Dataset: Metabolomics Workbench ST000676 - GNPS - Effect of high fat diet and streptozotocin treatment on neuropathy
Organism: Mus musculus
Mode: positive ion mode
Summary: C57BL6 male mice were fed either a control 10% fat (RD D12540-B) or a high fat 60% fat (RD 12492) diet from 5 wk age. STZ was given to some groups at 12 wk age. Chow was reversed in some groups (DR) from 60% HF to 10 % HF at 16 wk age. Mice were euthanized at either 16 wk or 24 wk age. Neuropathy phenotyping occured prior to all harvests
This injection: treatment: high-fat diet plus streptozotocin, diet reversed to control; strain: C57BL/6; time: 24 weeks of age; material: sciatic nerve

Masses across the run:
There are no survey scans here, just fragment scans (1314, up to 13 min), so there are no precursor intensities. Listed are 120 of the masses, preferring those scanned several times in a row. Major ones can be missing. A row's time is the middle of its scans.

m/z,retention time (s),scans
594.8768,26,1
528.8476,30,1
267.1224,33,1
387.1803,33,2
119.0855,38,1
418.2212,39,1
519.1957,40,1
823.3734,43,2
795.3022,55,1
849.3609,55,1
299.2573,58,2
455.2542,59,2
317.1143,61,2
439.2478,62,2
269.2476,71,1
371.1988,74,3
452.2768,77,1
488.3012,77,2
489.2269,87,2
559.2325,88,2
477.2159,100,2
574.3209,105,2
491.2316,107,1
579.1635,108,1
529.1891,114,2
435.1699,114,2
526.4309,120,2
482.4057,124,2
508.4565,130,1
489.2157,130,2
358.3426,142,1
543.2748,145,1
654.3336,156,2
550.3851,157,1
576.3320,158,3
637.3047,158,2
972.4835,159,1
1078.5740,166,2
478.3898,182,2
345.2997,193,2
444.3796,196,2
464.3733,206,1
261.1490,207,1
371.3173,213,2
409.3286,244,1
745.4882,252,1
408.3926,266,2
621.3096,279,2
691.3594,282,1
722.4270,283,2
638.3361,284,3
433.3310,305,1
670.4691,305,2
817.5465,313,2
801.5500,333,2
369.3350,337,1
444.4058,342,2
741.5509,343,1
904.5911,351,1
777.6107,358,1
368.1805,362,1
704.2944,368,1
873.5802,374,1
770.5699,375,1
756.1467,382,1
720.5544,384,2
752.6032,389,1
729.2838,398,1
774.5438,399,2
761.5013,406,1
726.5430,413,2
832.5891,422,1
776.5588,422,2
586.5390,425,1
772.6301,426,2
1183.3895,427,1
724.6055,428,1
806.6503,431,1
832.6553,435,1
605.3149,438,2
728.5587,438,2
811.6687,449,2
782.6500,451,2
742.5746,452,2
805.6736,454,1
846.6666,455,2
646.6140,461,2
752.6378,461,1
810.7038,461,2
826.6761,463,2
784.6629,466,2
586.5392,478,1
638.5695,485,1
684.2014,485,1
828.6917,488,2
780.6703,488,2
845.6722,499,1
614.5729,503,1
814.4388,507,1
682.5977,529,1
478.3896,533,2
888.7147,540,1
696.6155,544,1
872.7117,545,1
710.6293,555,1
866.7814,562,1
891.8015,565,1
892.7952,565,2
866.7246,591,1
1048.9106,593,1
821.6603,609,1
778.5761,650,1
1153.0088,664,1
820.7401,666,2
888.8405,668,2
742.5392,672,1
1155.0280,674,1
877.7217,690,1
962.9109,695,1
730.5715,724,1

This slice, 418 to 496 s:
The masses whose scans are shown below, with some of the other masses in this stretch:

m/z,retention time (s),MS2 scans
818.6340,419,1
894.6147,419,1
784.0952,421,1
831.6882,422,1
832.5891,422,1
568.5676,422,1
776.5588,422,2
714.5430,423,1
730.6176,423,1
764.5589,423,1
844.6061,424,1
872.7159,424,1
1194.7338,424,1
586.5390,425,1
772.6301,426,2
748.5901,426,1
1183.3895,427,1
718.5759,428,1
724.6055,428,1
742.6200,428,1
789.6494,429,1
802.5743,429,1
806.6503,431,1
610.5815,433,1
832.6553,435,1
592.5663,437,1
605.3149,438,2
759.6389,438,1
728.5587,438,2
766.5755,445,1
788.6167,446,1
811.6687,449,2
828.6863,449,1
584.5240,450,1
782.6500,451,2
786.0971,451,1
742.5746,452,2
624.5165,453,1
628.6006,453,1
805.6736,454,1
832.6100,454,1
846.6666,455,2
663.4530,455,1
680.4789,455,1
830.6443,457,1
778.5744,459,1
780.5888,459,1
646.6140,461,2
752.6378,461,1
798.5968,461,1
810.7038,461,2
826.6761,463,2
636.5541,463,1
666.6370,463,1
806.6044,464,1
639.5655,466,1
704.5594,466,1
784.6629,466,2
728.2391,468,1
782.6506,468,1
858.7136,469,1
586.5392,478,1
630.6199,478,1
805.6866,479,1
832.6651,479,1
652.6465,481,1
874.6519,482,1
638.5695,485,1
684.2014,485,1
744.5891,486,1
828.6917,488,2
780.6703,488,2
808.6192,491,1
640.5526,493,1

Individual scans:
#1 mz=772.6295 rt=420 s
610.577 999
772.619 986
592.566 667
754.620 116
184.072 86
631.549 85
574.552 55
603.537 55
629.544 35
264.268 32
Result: Ion C44H86NO9+, likely [M+H]+ of C44H85NO9; structure open.
Annotated peaks: 772.619: C44H86NO9+ precursor | 754.620: C44H84NO8+ (H2O lost) | 631.549: C37H75O7+ (C7H11NO2 lost) | 610.577: C38H76NO4+ (C6H10O5 lost) | 592.566: C38H74NO3+ (C6H12O6 lost) | 574.552: C38H72NO2+ (C6H14O7 lost)

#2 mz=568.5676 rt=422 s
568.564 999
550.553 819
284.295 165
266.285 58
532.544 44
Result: The ion is C36H74NO3+. Class: Sphingolipids.
Annotated peaks: 568.564: C36H74NO3+ precursor | 550.553: C36H72NO2+ (H2O lost) | 532.544: C36H70NO+ (2 H2O lost) | 284.295: C18H38NO+ | 266.285: C18H36N+

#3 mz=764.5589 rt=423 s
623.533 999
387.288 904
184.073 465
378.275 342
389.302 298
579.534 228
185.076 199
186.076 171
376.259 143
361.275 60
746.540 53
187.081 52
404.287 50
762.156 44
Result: The ion is C44H79NO7P+. Class: Glycerophospholipids.
Annotated peaks: 579.534: C37H71O4+ (C7H8NO3P lost) | 389.302: C25H41O3+ | 387.288: C25H39O3+ | 378.275: C19H41NO4P+ | 376.259: C19H39NO4P+ | 361.275: C23H37O3+ | 186.076: C8H12NO4+ | 184.073: C5H15NO4P+

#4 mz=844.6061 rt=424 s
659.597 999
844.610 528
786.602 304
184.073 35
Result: Ion C46H87NO10P+, likely [M+H]+ of C46H86NO10P; structure open.
Annotated peaks: 844.610: C46H87NO10P+ precursor | 786.602: C44H85NO8P+ (C2H2O2 lost) | 659.597: C43H79O4+ (C3H8NO6P lost)

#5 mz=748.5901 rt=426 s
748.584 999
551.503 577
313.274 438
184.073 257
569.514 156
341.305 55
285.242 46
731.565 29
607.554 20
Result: MGDG 16:0_16:0, C41H78O10, [M+NH4]+; monogalactosyldiacylglycerol by its class-specific fragments.
Annotated peaks: 748.584: C41H82NO10+ precursor | 731.565: C41H79O10+ (NH3 lost) | 569.514: C35H69O5+ (C6H13NO5 lost) | 551.503: C35H67O4+ (C6H15NO6 lost) | 341.305: C21H41O3+ | 313.274: C19H37O3+ | 285.242: C17H33O3+

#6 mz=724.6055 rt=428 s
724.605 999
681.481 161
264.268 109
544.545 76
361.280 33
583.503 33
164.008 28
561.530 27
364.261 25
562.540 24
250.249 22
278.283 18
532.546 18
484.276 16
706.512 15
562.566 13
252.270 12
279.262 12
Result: The ion is C43H82NO7+. Class: Sphingolipids.
Annotated peaks: 724.605: C43H82NO7+ precursor | 561.530: C40H67N+• | 544.545: C37H70NO+ (C6H12O6 lost) | 532.546: C36H70NO+ (C7H12O6 lost) | 278.283: C19H36N+ | 264.268: C18H34N+ | 252.270: C17H34N+

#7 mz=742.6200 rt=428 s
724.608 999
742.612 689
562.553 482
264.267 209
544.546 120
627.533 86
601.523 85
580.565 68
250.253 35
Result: [M+H]+ of HexCer 37:1;O2, C43H83NO8.
Annotated peaks: 742.612: C43H84NO8+ precursor | 724.608: C43H82NO7+ (H2O lost) | 627.533: C41H71O4+ | 580.565: C37H74NO3+ (C6H10O5 lost) | 562.553: C37H72NO2+ (C6H12O6 lost) | 544.546: C37H70NO+ (C6H14O7 lost) | 264.267: C18H34N+

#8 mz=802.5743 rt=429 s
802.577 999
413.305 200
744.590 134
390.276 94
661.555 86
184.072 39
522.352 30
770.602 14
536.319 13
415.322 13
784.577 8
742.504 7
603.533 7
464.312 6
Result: The ion is C47H81NO7P+. Class: Glycerophospholipids.
Annotated peaks: 802.577: C47H81NO7P+ precursor | 661.555: C45H73O3+ (C2H8NO4P lost) | 522.352: C26H53NO7P+ | 184.072: C5H15NO4P+

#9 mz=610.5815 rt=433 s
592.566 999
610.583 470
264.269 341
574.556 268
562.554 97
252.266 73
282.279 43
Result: Level 3: C38H75NO4 | [M+H]+ | Cer 38:1;O3 or isomer.
Annotated peaks: 610.583: C38H76NO4+ precursor | 592.566: C38H74NO3+ (H2O lost) | 574.556: C38H72NO2+ (2 H2O lost) | 562.554: C37H72NO2+ (CH4O2 lost) | 282.279: C18H36NO+ | 264.269: C18H34N+ | 252.266: C17H34N+

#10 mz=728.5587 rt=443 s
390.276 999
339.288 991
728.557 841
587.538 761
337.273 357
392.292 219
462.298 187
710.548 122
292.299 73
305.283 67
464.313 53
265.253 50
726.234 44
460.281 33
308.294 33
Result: Ion C41H79NO7P+, likely [M+H]+ of C41H78NO7P; structure open. Class: Glycerophospholipids.
Annotated peaks: 728.557: C41H79NO7P+ precursor | 710.548: C41H77NO6P+ (H2O lost) | 587.538: C39H71O3+ (C2H8NO4P lost) | 464.313: C23H47NO6P+ | 462.298: C23H45NO6P+ | 339.288: C21H39O3+ | 337.273: C21H37O3+ | 305.283: C21H37O+ | 292.299: C20H38N+ | 265.253: C18H33O+

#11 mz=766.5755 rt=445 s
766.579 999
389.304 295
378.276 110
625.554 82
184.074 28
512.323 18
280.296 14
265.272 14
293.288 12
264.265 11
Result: The ion is C44H81NO7P+.
Annotated peaks: 766.579: C44H81NO7P+ precursor | 625.554: C42H73O3+ (C2H8NO4P lost) | 389.304: C25H41O3+ | 184.074: C5H15NO4P+

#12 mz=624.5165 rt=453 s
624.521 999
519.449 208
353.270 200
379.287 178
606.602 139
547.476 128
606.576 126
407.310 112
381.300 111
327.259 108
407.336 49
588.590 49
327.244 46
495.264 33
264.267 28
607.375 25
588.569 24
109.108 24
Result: Tentative composition C37H70NO6+. This scan alone may not settle the call.
Annotated peaks: 624.521: C37H70NO6+ precursor | 407.336: C22H47O6+ | 381.300: C23H41O4+ | 379.287: C23H39O4+ | 353.270: C21H37O4+ | 264.267: C18H34N+

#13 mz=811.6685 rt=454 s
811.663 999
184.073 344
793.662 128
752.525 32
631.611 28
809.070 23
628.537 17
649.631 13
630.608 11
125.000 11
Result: SM 42:3;O2, C47H91N2O6P, [M+H]+; sphingomyelin by its class-specific fragments.
Annotated peaks: 811.663: C47H92N2O6P+ precursor | 793.662: C47H90N2O5P+ (H2O lost) | 184.073: C5H15NO4P+

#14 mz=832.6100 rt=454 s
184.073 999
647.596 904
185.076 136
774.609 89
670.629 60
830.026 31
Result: [M+H]+ of PS 39:1, C45H86NO10P (rule-based lipid annotation).
Annotated peaks: 647.596: C42H79O4+ (C3H8NO6P lost)

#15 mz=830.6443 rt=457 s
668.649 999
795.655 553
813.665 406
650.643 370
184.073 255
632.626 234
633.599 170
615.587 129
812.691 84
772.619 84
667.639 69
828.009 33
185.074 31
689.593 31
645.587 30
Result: Likely the lipid HexCer 42:3;O2 (C48H89NO8, [M+Na]+). This ion alone may not settle the call.
Annotated peaks: 668.649: C46H84O2+• | 650.643: C42H84NO3+ (C6H5NaO5 lost) | 633.599: C45H77O+

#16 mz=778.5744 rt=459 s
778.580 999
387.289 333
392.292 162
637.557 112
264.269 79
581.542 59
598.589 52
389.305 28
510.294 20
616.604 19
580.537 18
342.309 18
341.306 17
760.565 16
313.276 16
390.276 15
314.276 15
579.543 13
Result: Ion C45H81NO7P+, likely [M+H]+ of C45H80NO7P; structure open. Class: Glycerophospholipids.
Annotated peaks: 778.580: C45H81NO7P+ precursor | 760.565: C45H79NO6P+ (H2O lost) | 637.557: C43H73O3+ (C2H8NO4P lost) | 616.604: C41H78NO2+ (C4H3O5P lost) | 598.589: C41H76NO+ (C4H5O6P lost) | 510.294: C27H45NO6P+ | 389.305: C25H41O3+ | 387.289: C25H39O3+ | 341.306: C21H41O3+ | 264.269: C18H34N+

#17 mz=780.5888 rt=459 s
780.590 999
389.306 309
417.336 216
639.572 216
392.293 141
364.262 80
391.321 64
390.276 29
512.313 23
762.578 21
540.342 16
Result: Ion C45H83NO7P+, likely [M+H]+ of C45H82NO7P; structure open. Class: Glycerophospholipids.
Annotated peaks: 780.590: C45H83NO7P+ precursor | 762.578: C45H81NO6P+ (H2O lost) | 639.572: C43H75O3+ (C2H8NO4P lost) | 540.342: C29H51NO6P+ | 512.313: C27H47NO6P+ | 417.336: C27H45O3+ | 391.321: C25H43O3+ | 389.306: C25H41O3+

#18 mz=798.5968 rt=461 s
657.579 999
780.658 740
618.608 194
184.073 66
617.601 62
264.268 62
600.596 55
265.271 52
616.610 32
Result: The ion is C45H85NO8P+. Class: Glycerophospholipids.
Annotated peaks: 657.579: C43H77O4+ (C2H8NO4P lost) | 264.268: C18H34N+ | 184.073: C5H15NO4P+

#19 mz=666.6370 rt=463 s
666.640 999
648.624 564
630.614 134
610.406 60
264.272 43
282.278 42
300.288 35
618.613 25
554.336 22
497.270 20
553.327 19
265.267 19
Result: Ion C42H84NO4+, likely [M+H]+ of C42H83NO4; structure open.
Annotated peaks: 666.640: C42H84NO4+ precursor | 648.624: C42H82NO3+ (H2O lost) | 630.614: C42H80NO2+ (2 H2O lost) | 618.613: C41H80NO2+ (CH4O2 lost) | 300.288: C18H38NO2+ | 282.278: C18H36NO+

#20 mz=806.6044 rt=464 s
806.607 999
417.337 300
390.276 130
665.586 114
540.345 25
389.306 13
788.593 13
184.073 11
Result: Ion C47H85NO7P+, likely [M+H]+ of C47H84NO7P; structure open. Class: Glycerophospholipids.
Annotated peaks: 806.607: C47H85NO7P+ precursor | 788.593: C47H83NO6P+ (H2O lost) | 665.586: C45H77O3+ (C2H8NO4P lost) | 540.345: C29H51NO6P+ | 417.337: C27H45O3+ | 389.306: C25H41O3+

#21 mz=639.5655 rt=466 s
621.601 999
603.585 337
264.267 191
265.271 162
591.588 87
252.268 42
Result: Tentative composition C38H75N2O5+. This ion alone may not settle the call. Much of the strong signal is not assigned to this ion.

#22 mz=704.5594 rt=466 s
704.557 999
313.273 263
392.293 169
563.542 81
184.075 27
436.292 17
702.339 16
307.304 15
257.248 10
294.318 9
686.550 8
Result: The ion is C39H79NO7P+. Class: Glycerophospholipids.
Annotated peaks: 704.557: C39H79NO7P+ precursor | 563.542: C37H71O3+ (C2H8NO4P lost) | 392.293: C20H43NO4P+ | 313.273: C19H37O3+ | 184.075: C12H10NO+

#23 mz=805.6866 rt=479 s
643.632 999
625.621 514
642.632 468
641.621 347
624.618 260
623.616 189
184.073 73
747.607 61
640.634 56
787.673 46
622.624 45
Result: Losses from the precursor: C6H10O5 to 643.632, C6H12O6 to 625.621.

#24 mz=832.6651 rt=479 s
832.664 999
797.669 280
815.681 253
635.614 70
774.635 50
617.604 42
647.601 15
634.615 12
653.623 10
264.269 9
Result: A weak lead: HexCer 42:2;O2, C48H91NO8, [M+Na]+.
Annotated peaks: 832.664: C48H91NNaO8+ precursor | 617.604: C45H77+

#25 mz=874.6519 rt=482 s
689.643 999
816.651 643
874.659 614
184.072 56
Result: The ion is C48H93NO10P+. Class: Glycerophospholipids.
Annotated peaks: 874.659: C48H93NO10P+ precursor | 689.643: C45H85O4+ (C3H8NO6P lost) | 184.072: C5H15NO4P+

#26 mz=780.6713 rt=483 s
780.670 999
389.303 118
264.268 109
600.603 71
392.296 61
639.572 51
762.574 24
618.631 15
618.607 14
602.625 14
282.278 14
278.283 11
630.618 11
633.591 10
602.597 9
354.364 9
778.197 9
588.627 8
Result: Ion C47H90NO7+, likely [M+H-H2O]+ of C47H91NO8; structure open.
Annotated peaks: 780.670: C47H90NO7+ precursor | 630.618: C42H80NO2+ (C5H10O5 lost) | 618.607: C45H78+• | 602.625: C41H80NO+ (C6H10O6 lost) | 600.603: C41H78NO+ (C6H12O6 lost) | 392.296: C27H38NO+ | 389.303: C25H41O3+ | 282.278: C18H36NO+ | 278.283: C19H36N+ | 264.268: C18H34N+

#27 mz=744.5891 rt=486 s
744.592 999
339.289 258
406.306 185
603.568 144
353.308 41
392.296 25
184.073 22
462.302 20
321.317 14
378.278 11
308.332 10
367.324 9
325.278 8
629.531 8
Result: The ion is C42H83NO7P+. Class: Glycerophospholipids.
Annotated peaks: 744.592: C42H83NO7P+ precursor | 603.568: C40H75O3+ (C2H8NO4P lost) | 406.306: C21H45NO4P+ | 392.296: C27H38NO+ | 353.308: C25H39N+• | 339.289: C21H39O3+ | 308.332: C21H42N+ | 184.073: C5H15NO4P+

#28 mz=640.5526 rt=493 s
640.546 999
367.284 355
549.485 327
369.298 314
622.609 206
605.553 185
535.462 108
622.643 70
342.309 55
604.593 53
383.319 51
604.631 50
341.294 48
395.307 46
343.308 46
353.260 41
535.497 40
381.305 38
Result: Tentative composition C38H74NO6+.
Annotated peaks: 640.546: C38H74NO6+ precursor | 549.485: C35H65O4+ (C3H9NO2 lost) | 535.462: C33H61NO4+• | 369.298: C22H41O4+ | 367.284: C22H39O4+

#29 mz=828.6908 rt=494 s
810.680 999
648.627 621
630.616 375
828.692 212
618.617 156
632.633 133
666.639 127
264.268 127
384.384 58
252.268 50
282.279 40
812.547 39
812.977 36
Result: The ion is C48H94NO9+. Class: Sphingolipids.
Annotated peaks: 828.692: C48H94NO9+ precursor | 810.680: C48H92NO8+ (H2O lost) | 666.639: C42H84NO4+ (C6H10O5 lost) | 648.627: C42H82NO3+ (C6H12O6 lost) | 632.633: C42H82NO2+ (C6H12O7 lost) | 630.616: C42H80NO2+ (C6H14O7 lost) | 618.617: C41H80NO2+ | 384.384: C24H50NO2+ | 282.279: C18H36NO+ | 264.268: C18H34N+ | 252.268: C17H34N+

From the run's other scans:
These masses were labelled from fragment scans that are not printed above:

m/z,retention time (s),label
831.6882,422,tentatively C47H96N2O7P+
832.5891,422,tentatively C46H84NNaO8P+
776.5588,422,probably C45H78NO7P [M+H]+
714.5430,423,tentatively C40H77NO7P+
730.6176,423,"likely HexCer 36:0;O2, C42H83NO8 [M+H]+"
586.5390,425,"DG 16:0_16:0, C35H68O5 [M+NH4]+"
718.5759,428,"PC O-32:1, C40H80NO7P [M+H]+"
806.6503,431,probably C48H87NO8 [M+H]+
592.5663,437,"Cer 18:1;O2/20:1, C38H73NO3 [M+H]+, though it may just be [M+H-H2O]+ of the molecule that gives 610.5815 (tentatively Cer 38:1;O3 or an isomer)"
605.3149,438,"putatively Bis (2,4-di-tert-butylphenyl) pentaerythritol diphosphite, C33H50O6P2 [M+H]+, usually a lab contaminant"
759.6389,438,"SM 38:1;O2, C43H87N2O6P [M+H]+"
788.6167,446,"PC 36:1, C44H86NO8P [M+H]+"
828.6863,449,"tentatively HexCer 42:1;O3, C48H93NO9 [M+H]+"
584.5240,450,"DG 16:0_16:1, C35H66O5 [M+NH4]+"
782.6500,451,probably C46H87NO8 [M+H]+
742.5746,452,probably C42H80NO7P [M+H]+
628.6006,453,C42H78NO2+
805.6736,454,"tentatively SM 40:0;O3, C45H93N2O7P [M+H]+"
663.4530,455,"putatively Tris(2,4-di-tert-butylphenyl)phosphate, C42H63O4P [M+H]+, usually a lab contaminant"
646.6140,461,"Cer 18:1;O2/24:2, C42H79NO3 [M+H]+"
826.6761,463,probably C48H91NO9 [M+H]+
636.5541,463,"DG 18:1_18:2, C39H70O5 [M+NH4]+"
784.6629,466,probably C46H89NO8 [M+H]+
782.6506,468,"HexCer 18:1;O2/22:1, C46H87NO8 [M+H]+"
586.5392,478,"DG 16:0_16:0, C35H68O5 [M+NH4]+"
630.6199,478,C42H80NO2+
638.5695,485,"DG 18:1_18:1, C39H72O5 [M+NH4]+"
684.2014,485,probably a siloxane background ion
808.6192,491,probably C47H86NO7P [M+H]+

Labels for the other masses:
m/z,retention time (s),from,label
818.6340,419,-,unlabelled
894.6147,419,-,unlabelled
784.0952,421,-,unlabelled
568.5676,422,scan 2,C36H74NO3+
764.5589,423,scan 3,C44H79NO7P+
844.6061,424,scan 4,probably C46H86NO10P [M+H]+
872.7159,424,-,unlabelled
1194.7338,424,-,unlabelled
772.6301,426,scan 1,probably C44H85NO9 [M+H]+
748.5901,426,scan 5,"MGDG 16:0_16:0, C41H78O10 [M+NH4]+"
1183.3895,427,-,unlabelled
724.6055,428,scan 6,C43H82NO7+
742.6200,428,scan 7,"HexCer 37:1;O2, C43H83NO8 [M+H]+"
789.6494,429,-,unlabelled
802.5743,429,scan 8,C47H81NO7P+
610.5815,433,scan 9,"tentatively Cer 38:1;O3 or an isomer, C38H75NO4 [M+H]+"
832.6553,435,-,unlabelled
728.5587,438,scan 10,probably C41H78NO7P [M+H]+
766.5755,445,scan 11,C44H81NO7P+
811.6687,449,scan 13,"SM 42:3;O2, C47H91N2O6P [M+H]+"
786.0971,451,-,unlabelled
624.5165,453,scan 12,tentatively C37H70NO6+
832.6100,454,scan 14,"PS 39:1, C45H86NO10P [M+H]+"
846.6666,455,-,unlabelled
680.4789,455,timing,"probably [M+NH4]+ of the molecule that gives 663.4530 (putatively Tris(2,4-di-tert-butylphenyl)phosphate), usually a lab contaminant"
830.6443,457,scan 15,"likely HexCer 42:3;O2, C48H89NO8 [M+Na]+"
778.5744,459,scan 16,probably C45H80NO7P [M+H]+
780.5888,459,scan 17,probably C45H82NO7P [M+H]+
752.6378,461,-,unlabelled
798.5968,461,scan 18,C45H85NO8P+
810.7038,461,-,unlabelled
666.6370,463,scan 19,probably C42H83NO4 [M+H]+
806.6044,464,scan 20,probably C47H84NO7P [M+H]+
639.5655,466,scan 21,tentatively C38H75N2O5+ (the spectrum may be mixed)
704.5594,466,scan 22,C39H79NO7P+
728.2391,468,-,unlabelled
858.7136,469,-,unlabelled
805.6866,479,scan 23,unlabelled
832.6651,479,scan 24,"tentatively HexCer 42:2;O2, C48H91NO8 [M+Na]+"
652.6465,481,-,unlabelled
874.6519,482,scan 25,C48H93NO10P+
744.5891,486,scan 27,C42H83NO7P+
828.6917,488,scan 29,C48H94NO9+
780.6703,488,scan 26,probably C47H91NO8 [M+H-H2O]+
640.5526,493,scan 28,tentatively C38H74NO6+

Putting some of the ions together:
- At 455 s, 2 masses probably come from one molecule, putatively Tris(2,4-di-tert-butylphenyl)phosphate (C42H63O4P), usually a lab contaminant: 663.4530 [M+H]+ and 680.4789 [M+NH4]+.